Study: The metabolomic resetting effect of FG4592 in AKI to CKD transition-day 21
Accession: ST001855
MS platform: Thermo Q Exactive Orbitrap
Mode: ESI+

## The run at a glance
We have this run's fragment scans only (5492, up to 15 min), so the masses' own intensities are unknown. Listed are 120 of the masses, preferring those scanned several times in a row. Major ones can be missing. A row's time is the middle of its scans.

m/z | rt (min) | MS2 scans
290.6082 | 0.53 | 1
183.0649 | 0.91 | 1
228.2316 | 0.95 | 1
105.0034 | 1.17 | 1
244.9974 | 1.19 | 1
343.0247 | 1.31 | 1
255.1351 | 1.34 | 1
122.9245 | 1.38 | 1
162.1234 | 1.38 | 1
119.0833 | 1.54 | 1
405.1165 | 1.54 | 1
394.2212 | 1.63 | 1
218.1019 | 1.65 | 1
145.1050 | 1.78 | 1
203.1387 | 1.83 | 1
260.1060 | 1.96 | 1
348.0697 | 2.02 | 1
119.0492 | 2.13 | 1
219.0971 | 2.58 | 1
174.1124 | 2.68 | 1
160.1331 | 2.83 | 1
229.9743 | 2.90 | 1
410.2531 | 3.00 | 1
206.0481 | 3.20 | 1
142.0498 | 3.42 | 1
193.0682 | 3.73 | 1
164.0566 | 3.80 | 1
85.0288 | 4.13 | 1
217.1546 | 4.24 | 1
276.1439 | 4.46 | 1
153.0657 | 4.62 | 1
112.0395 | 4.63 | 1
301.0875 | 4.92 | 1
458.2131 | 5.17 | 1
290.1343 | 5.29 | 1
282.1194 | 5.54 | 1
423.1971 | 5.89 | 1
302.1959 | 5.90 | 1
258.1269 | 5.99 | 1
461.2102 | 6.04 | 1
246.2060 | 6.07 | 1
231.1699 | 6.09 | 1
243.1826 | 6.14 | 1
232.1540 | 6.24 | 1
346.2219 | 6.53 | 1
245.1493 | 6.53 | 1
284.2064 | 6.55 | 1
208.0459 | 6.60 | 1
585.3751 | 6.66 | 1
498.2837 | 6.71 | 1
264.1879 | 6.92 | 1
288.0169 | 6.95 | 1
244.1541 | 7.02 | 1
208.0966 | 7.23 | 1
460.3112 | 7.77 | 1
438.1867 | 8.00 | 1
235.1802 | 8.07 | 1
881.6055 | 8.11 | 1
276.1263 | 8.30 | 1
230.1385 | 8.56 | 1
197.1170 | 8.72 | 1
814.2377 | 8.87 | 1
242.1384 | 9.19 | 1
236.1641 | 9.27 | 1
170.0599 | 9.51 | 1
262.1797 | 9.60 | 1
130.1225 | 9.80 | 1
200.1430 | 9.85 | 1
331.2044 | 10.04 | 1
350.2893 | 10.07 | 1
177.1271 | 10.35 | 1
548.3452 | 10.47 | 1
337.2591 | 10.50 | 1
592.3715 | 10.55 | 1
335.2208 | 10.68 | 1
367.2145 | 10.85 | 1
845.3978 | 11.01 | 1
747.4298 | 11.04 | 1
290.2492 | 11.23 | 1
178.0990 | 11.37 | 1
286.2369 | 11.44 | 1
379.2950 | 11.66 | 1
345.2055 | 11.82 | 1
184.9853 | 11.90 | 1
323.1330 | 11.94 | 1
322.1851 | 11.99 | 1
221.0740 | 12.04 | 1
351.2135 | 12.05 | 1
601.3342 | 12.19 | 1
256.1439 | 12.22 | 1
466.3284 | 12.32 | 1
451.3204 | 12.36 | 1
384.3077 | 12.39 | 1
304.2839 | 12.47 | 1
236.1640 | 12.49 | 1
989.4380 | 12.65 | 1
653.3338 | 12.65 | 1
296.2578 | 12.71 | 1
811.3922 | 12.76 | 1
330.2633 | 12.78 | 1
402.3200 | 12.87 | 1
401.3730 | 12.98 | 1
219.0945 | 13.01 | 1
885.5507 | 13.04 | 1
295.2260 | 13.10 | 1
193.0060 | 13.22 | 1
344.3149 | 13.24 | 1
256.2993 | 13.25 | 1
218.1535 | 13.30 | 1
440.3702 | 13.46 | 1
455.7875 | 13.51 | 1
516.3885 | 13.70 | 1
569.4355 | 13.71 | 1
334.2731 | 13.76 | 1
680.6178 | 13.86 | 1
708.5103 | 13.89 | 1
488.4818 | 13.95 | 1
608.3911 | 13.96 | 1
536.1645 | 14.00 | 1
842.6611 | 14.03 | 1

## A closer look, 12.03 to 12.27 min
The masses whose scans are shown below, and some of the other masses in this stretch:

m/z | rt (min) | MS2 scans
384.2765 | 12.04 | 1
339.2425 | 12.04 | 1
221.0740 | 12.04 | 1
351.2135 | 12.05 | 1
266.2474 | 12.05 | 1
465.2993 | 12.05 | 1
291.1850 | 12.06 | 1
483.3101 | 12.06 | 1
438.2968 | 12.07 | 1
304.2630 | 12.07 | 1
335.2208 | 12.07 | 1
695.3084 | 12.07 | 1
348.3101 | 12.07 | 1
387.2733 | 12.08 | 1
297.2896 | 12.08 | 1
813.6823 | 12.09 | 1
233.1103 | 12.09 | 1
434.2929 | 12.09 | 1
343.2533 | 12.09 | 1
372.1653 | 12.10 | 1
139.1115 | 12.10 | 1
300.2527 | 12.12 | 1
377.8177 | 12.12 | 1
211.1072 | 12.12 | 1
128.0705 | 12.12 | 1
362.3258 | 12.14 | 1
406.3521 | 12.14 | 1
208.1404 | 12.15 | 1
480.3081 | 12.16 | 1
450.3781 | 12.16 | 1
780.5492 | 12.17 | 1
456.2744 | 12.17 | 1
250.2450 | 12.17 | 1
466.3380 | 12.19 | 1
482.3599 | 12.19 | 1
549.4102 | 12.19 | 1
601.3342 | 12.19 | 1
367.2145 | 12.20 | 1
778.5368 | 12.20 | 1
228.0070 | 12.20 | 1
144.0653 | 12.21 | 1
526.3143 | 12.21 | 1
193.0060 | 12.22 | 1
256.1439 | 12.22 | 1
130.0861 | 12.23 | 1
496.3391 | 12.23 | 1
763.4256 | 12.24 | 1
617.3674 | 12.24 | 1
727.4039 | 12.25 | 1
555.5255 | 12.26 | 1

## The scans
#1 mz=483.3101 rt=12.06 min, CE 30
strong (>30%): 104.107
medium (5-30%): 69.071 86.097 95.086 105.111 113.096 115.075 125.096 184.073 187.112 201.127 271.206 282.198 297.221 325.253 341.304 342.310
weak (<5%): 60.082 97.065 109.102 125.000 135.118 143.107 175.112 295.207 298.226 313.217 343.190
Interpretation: Ion formula probably C30H43O5+. This ion alone may not settle the call.

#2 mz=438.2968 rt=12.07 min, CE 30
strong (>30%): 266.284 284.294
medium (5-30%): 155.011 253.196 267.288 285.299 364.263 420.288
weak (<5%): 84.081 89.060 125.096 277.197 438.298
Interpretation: C21H44NO6P, [M+H]+: LPE O-16:1 or an isomer (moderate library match).
Assigned peaks:
- 438.298: precursor
- 420.288: C21H43NO5P+
- 364.263: C18H39NO4P+
- 284.294: C18H38NO+
- 266.284: C18H36N+
- 155.011: C3H8O5P+
- 84.081: C5H10N+

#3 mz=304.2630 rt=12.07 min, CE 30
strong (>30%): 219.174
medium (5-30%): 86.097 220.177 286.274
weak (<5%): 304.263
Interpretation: C20H34NO+; most likely C20H33NO as [M+H]+. No structure assigned.
Assigned peaks:
- 304.263: precursor
- 219.174: C15H23O+
- 86.097: C5H12N+

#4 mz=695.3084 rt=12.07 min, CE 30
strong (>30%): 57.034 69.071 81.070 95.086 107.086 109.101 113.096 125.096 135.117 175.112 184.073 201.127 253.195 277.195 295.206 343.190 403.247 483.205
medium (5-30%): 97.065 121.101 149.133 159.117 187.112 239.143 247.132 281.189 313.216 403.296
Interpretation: Low-mass fragments fit 159.117 C12H15+, 149.133 C11H17+, 135.117 C10H15+, 125.096 C8H13O+, 121.101 C9H13+, 113.096 C7H13O+, 109.101 C8H13+, 107.086 C8H11+, 97.065 C6H9O+, 95.086 C7H11+, 81.070 C6H9+, 69.071 C5H9+. No formula scored well. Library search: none.

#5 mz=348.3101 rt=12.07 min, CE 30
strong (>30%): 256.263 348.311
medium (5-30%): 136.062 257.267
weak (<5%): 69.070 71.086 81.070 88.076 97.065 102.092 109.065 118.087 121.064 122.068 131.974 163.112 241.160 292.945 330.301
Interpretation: Composition C19H42NO4+; not identified further.
Assigned peaks:
- 348.311: precursor
- 256.263: C16H34NO+
- 136.062: C4H10NO4+

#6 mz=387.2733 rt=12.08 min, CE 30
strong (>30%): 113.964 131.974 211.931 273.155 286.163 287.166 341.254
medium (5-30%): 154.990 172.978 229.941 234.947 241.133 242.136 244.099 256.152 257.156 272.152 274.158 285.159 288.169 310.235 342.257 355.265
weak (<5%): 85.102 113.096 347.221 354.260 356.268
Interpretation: Ion formula probably C21H39O6+. This scan alone may not settle the call. Much of the strong signal is not assigned to this ion.

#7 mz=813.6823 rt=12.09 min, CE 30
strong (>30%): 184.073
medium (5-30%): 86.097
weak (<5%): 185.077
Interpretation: C47H94N2O6P+; most likely C47H93N2O6P as [M+H]+. No structure assigned.
Assigned peaks:
- 184.073: C5H15NO4P+
- 86.097: C5H12N+

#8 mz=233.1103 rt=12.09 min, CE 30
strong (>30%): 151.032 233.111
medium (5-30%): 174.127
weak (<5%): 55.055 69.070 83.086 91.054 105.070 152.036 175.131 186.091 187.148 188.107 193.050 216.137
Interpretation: C13H17N2S+; most likely C13H16N2S as [M+H]+. No structure assigned.
Assigned peaks:
- 233.111: precursor
- 174.127: C12H16N+
- 151.032: C7H7N2S+
- 91.054: C7H7+
- 83.086: C6H11+
Ranked candidates for C13H16N2S [M+H]+:
- N-Cyclohexyl-1,3-benzothiazol-2-amine, c1ccc2sc(NC3CCCCC3)nc2c1: 0.30
- none of these: 0.70

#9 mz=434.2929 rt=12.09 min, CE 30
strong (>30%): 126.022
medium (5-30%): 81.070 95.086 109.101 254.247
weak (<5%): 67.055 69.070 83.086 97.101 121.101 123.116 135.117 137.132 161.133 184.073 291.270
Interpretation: A weak lead: FA 20:1;O amide of taurine, C22H43NO5S, [M+H]+.
Assigned peaks:
- 254.247: C16H32NO+
- 126.022: C2H8NO3S+
- 109.101: C8H13+
- 95.086: C7H11+
- 81.070: C6H9+

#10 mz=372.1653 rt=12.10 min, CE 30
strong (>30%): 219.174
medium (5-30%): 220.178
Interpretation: Formula candidates: C17H26NO8+, score 0.44. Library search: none.

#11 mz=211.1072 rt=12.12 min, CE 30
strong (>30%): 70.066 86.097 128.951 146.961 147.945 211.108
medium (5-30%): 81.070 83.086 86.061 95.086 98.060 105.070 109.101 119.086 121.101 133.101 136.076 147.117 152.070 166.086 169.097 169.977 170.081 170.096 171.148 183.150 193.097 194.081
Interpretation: C10H15N2O3+; most likely C10H14N2O3 as [M+H]+. No structure assigned. The spectrum may be mixed.
Assigned peaks:
- 211.108: precursor
- 194.081: C10H12NO3+
- 193.097: C10H13N2O2+
- 170.081: C8H12NO3+
- 169.097: C8H13N2O2+
- 166.086: C9H12NO2+
- 152.070: C8H10NO2+
- 136.076: C8H10NO+
- 121.101: C9H13+
- 119.086: C9H11+
- 109.101: C8H13+
- 105.070: C8H9+
- 98.060: C5H8NO+
- 95.086: C7H11+
- 86.097: C5H12N+
- 86.061: C4H8NO+
- 83.086: C6H11+
- 81.070: C6H9+
- 70.066: C4H8N+

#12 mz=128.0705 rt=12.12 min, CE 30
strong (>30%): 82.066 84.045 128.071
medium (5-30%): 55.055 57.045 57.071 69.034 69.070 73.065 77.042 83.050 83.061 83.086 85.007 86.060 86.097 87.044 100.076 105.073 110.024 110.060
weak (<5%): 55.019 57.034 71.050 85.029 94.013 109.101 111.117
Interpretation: Composition C6H10NO2+; not identified further.
Assigned peaks:
- 128.071: precursor
- 110.060: C6H8NO+
- 100.076: C5H10NO+
- 87.044: C4H7O2+
- 86.060: C4H8NO+
- 85.029: C4H5O2+
- 84.045: C4H6NO+
- 83.050: C5H7O+
- 82.066: C5H8N+
- 73.065: C4H9O+
- 71.050: C4H7O+
- 69.070: C5H9+
- 69.034: C4H5O+
- 57.071: C4H9+
- 57.034: C3H5O+
- 55.055: C4H7+
- 55.019: C3H3O+

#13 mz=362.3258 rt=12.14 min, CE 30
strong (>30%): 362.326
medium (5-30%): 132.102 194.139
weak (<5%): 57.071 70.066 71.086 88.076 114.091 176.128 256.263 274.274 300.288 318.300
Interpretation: Composition C20H44NO4+; not identified further.
Assigned peaks:
- 362.326: precursor
- 318.300: C18H40NO3+
- 274.274: C16H36NO2+
- 256.263: C16H34NO+
- 194.139: C8H20NO4+
- 176.128: C8H18NO3+
- 132.102: C6H14NO2+
- 114.091: C6H12NO+
- 88.076: C4H10NO+
- 71.086: C5H11+
- 70.066: C4H8N+
- 57.071: C4H9+

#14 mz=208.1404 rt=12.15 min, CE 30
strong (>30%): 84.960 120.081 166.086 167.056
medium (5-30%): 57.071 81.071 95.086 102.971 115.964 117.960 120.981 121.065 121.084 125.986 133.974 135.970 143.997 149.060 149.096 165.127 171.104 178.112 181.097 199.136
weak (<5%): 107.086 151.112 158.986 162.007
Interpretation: No formula scored well. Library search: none.

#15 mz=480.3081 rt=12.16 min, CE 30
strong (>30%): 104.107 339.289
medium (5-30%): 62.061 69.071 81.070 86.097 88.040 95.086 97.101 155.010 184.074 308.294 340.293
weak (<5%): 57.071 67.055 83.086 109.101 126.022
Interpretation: Composition C23H47NO7P+; not identified further.
Assigned peaks:
- 339.289: C21H39O3+
- 184.074: C5H15NO4P+
- 155.010: C3H8O5P+
- 104.107: C5H14NO+
- 97.101: C7H13+
- 95.086: C7H11+
- 88.040: C3H6NO2+
- 86.097: C5H12N+
- 81.070: C6H9+
- 69.071: C5H9+
- 62.061: C2H8NO+

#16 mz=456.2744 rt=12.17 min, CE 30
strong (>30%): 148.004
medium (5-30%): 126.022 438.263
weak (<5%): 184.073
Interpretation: Comes out with scan 9, and the two masses fit one molecule, C22H43NO5S, as [M+H]+ there and [M+Na]+ here. A weak lead: FA 20:1;O amide of taurine, C22H43NO5S, [M+Na]+. This ion alone may not settle the call.
Assigned peaks:
- 126.022: C2H8NO3S+

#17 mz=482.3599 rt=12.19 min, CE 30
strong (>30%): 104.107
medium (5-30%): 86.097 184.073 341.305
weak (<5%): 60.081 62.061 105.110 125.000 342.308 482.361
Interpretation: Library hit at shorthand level: LPC O-16:0 | C24H52NO6P | [M+H]+. Branching and the place of the chain on the backbone are not determined.
Assigned peaks:
- 482.361: precursor
- 184.073: C5H15NO4P+
- 125.000: C2H6O4P+
- 104.107: C5H14NO+
- 86.097: C5H12N+
- 60.081: C3H10N+

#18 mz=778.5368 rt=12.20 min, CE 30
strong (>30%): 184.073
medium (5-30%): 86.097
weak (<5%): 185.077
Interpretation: C44H77NO8P+; most likely C44H76NO8P as [M+H]+. No structure assigned.
Assigned peaks:
- 184.073: C5H15NO4P+
- 86.097: C5H12N+

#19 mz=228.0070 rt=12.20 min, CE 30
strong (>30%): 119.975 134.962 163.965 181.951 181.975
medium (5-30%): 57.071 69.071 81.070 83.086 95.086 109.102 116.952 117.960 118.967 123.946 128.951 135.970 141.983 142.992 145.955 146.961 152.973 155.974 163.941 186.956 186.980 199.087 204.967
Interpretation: Reads as inorganic or metal-containing ion. The spectrum may be mixed.

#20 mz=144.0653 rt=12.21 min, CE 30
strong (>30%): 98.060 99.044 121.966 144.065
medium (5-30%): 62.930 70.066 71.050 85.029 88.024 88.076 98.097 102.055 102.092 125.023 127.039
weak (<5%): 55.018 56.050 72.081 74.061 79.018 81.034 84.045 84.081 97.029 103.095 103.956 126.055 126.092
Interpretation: Composition C6H10NO3+; not identified further.
Assigned peaks:
- 144.065: precursor
- 127.039: C6H7O3+
- 126.055: C6H8NO2+
- 102.055: C4H8NO2+
- 99.044: C5H7O2+
- 98.060: C5H8NO+
- 88.076: C4H10NO+
- 85.029: C4H5O2+
- 84.045: C4H6NO+
- 71.050: C4H7O+
- 70.066: C4H8N+

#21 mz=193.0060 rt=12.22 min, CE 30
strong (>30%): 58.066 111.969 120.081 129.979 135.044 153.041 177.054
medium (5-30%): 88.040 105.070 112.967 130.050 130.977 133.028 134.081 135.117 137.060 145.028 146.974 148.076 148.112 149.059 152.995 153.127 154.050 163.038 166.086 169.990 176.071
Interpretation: No formula scored well. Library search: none. The spectrum may be mixed.

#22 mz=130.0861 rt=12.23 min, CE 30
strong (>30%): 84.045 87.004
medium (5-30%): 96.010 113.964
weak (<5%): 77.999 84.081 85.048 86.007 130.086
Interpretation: Composition C6H12NO2+; not identified further. Possibly formed in the source.
Assigned peaks:
- 130.086: precursor
- 84.081: C5H10N+
- 84.045: C4H6NO+

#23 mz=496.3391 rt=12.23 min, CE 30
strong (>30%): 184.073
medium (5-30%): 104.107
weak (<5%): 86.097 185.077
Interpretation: Level 3: LPC 16:0 | C24H50NO7P | [M+H]+. Branching and the place of the chain on the backbone are not determined.
Assigned peaks:
- 184.073: C5H15NO4P+
- 104.107: C5H14NO+
- 86.097: C5H12N+

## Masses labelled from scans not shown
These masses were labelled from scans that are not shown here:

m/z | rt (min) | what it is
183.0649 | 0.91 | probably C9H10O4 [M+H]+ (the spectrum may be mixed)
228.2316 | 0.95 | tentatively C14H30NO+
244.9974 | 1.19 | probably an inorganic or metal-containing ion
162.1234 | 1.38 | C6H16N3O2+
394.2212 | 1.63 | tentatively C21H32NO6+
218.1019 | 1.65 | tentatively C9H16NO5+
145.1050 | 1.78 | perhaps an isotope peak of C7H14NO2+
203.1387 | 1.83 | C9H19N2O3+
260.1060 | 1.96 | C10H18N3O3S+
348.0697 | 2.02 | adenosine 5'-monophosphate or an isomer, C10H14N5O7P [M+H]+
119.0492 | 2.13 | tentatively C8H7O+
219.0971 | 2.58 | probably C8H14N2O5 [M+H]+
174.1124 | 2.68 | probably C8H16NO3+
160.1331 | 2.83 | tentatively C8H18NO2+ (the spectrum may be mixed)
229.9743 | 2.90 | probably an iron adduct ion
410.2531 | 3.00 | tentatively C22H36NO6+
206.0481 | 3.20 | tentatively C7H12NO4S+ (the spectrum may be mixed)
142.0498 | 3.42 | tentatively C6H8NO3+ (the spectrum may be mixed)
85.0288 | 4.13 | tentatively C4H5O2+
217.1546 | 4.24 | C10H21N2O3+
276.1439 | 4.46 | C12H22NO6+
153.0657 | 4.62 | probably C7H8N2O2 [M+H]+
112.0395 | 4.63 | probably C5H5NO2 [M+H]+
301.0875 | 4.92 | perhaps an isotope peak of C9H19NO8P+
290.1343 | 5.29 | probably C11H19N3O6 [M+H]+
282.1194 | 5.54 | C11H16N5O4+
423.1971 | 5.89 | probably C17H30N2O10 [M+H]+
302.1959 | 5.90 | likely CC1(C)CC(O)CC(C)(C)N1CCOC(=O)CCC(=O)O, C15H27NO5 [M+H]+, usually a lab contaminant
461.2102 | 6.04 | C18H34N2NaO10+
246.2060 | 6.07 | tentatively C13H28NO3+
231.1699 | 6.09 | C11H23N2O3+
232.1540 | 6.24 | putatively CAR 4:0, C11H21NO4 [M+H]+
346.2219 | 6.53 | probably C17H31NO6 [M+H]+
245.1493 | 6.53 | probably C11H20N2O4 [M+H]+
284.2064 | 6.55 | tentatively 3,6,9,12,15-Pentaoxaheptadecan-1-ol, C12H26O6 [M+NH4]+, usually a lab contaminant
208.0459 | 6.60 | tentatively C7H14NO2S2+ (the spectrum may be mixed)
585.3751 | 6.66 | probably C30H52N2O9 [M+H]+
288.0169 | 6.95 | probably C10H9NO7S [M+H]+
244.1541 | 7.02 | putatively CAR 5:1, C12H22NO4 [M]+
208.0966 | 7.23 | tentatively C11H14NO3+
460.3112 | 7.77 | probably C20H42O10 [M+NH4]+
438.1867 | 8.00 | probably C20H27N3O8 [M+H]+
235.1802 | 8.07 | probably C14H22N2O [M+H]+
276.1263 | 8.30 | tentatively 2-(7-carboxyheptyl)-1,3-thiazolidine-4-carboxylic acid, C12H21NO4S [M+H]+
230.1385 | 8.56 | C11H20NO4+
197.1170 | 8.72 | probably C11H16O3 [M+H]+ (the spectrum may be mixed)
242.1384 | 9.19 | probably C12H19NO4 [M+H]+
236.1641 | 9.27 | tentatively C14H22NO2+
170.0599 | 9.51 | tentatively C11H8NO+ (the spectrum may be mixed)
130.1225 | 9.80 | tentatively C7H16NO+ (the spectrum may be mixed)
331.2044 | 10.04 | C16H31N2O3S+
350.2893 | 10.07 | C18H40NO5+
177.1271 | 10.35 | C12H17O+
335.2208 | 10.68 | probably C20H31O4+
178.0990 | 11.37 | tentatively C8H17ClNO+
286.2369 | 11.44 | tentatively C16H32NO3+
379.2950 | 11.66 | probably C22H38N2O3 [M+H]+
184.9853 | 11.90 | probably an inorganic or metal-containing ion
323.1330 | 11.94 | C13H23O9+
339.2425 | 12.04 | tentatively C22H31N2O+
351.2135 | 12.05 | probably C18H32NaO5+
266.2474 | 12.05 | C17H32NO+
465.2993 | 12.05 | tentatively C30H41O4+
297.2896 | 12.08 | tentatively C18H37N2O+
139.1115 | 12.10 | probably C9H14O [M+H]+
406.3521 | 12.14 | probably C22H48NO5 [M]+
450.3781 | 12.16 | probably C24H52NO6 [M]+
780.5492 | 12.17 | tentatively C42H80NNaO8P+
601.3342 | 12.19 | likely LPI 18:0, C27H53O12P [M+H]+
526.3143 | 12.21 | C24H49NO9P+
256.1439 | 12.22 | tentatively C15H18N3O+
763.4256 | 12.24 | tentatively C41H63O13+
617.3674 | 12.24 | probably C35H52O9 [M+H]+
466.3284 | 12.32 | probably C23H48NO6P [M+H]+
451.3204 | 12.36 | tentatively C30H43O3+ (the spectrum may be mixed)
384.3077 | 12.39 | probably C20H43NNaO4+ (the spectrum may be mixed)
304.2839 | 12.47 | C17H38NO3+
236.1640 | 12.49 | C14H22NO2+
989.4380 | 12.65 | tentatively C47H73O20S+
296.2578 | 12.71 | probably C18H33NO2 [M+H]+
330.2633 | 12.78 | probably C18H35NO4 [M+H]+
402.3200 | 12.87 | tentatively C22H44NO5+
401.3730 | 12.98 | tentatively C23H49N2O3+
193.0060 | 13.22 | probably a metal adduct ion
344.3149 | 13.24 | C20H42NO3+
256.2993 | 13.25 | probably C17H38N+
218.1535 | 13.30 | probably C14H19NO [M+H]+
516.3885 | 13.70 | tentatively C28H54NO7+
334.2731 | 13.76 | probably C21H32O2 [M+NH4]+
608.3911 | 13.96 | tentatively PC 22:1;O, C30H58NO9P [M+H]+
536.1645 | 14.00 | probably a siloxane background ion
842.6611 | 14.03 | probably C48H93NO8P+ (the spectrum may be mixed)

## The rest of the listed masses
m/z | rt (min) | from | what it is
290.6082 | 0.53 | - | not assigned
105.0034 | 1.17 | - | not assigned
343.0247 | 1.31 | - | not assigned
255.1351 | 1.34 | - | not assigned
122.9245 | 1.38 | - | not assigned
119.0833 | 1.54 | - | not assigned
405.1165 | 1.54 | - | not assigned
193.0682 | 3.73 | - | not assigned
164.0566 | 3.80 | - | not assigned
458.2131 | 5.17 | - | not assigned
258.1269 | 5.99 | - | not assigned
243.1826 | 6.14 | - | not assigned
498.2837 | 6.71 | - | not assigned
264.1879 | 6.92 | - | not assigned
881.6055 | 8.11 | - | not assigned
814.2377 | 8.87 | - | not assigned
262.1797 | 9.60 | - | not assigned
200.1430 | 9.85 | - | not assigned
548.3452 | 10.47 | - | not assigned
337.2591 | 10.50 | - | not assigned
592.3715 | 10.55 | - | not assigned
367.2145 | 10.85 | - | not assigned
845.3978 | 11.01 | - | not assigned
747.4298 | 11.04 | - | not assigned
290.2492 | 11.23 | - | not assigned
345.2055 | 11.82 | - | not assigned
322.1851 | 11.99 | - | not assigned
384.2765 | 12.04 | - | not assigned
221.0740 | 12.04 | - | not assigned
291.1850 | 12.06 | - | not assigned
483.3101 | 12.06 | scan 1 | tentatively C30H43O5+
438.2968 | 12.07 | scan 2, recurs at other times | tentatively LPE O-16:1 or an isomer, C21H44NO6P [M+H]+ (perhaps background, or a peak's tail)
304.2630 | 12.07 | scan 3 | probably C20H33NO [M+H]+
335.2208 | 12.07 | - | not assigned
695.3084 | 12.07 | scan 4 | not assigned
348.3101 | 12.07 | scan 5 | C19H42NO4+
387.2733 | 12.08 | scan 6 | tentatively C21H39O6+ (the spectrum may be mixed)
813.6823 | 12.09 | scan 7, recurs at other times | probably C47H93N2O6P [M+H]+ (perhaps background, or a peak's tail)
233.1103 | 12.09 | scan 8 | probably C13H16N2S [M+H]+
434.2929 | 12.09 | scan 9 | tentatively FA 20:1;O amide of taurine, C22H43NO5S [M+H]+
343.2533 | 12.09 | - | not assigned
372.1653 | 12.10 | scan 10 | not assigned
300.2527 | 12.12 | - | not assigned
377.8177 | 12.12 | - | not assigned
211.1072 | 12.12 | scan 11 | probably C10H14N2O3 [M+H]+ (the spectrum may be mixed)
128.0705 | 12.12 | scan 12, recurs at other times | C6H10NO2+ (perhaps background, or a peak's tail)
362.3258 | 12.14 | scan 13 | C20H44NO4+
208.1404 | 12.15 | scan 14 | not assigned
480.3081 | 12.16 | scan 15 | C23H47NO7P+
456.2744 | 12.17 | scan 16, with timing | probably [M+Na]+ of the molecule that gives 434.2929 (tentatively FA 20:1;O amide of taurine)
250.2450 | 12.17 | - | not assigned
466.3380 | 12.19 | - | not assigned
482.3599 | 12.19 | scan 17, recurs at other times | putatively LPC O-16:0, C24H52NO6P [M+H]+ (perhaps background, or a peak's tail)
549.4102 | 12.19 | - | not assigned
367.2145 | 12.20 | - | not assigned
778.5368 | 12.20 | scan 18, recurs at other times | probably C44H76NO8P [M+H]+ (perhaps background, or a peak's tail)
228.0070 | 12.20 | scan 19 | probably an inorganic or metal-containing ion
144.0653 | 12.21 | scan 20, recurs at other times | C6H10NO3+ (perhaps background, or a peak's tail)
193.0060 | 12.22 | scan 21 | not assigned
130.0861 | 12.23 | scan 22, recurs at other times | probably C6H12NO2+ (perhaps background, or a peak's tail)
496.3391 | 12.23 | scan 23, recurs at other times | LPC 16:0, C24H50NO7P [M+H]+ (perhaps background, or a peak's tail)
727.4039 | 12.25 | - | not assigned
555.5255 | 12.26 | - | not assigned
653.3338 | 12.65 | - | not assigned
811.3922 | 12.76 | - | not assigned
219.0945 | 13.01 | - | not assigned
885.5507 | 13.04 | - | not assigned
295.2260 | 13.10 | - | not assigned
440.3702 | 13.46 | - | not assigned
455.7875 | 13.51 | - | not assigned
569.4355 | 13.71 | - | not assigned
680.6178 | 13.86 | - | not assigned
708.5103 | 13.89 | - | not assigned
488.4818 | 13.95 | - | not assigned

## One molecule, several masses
- At 12.09 min, 2 masses probably come from one molecule, tentatively FA 20:1;O amide of taurine (C22H43NO5S): 434.2929 [M+H]+ and 456.2744 [M+Na]+.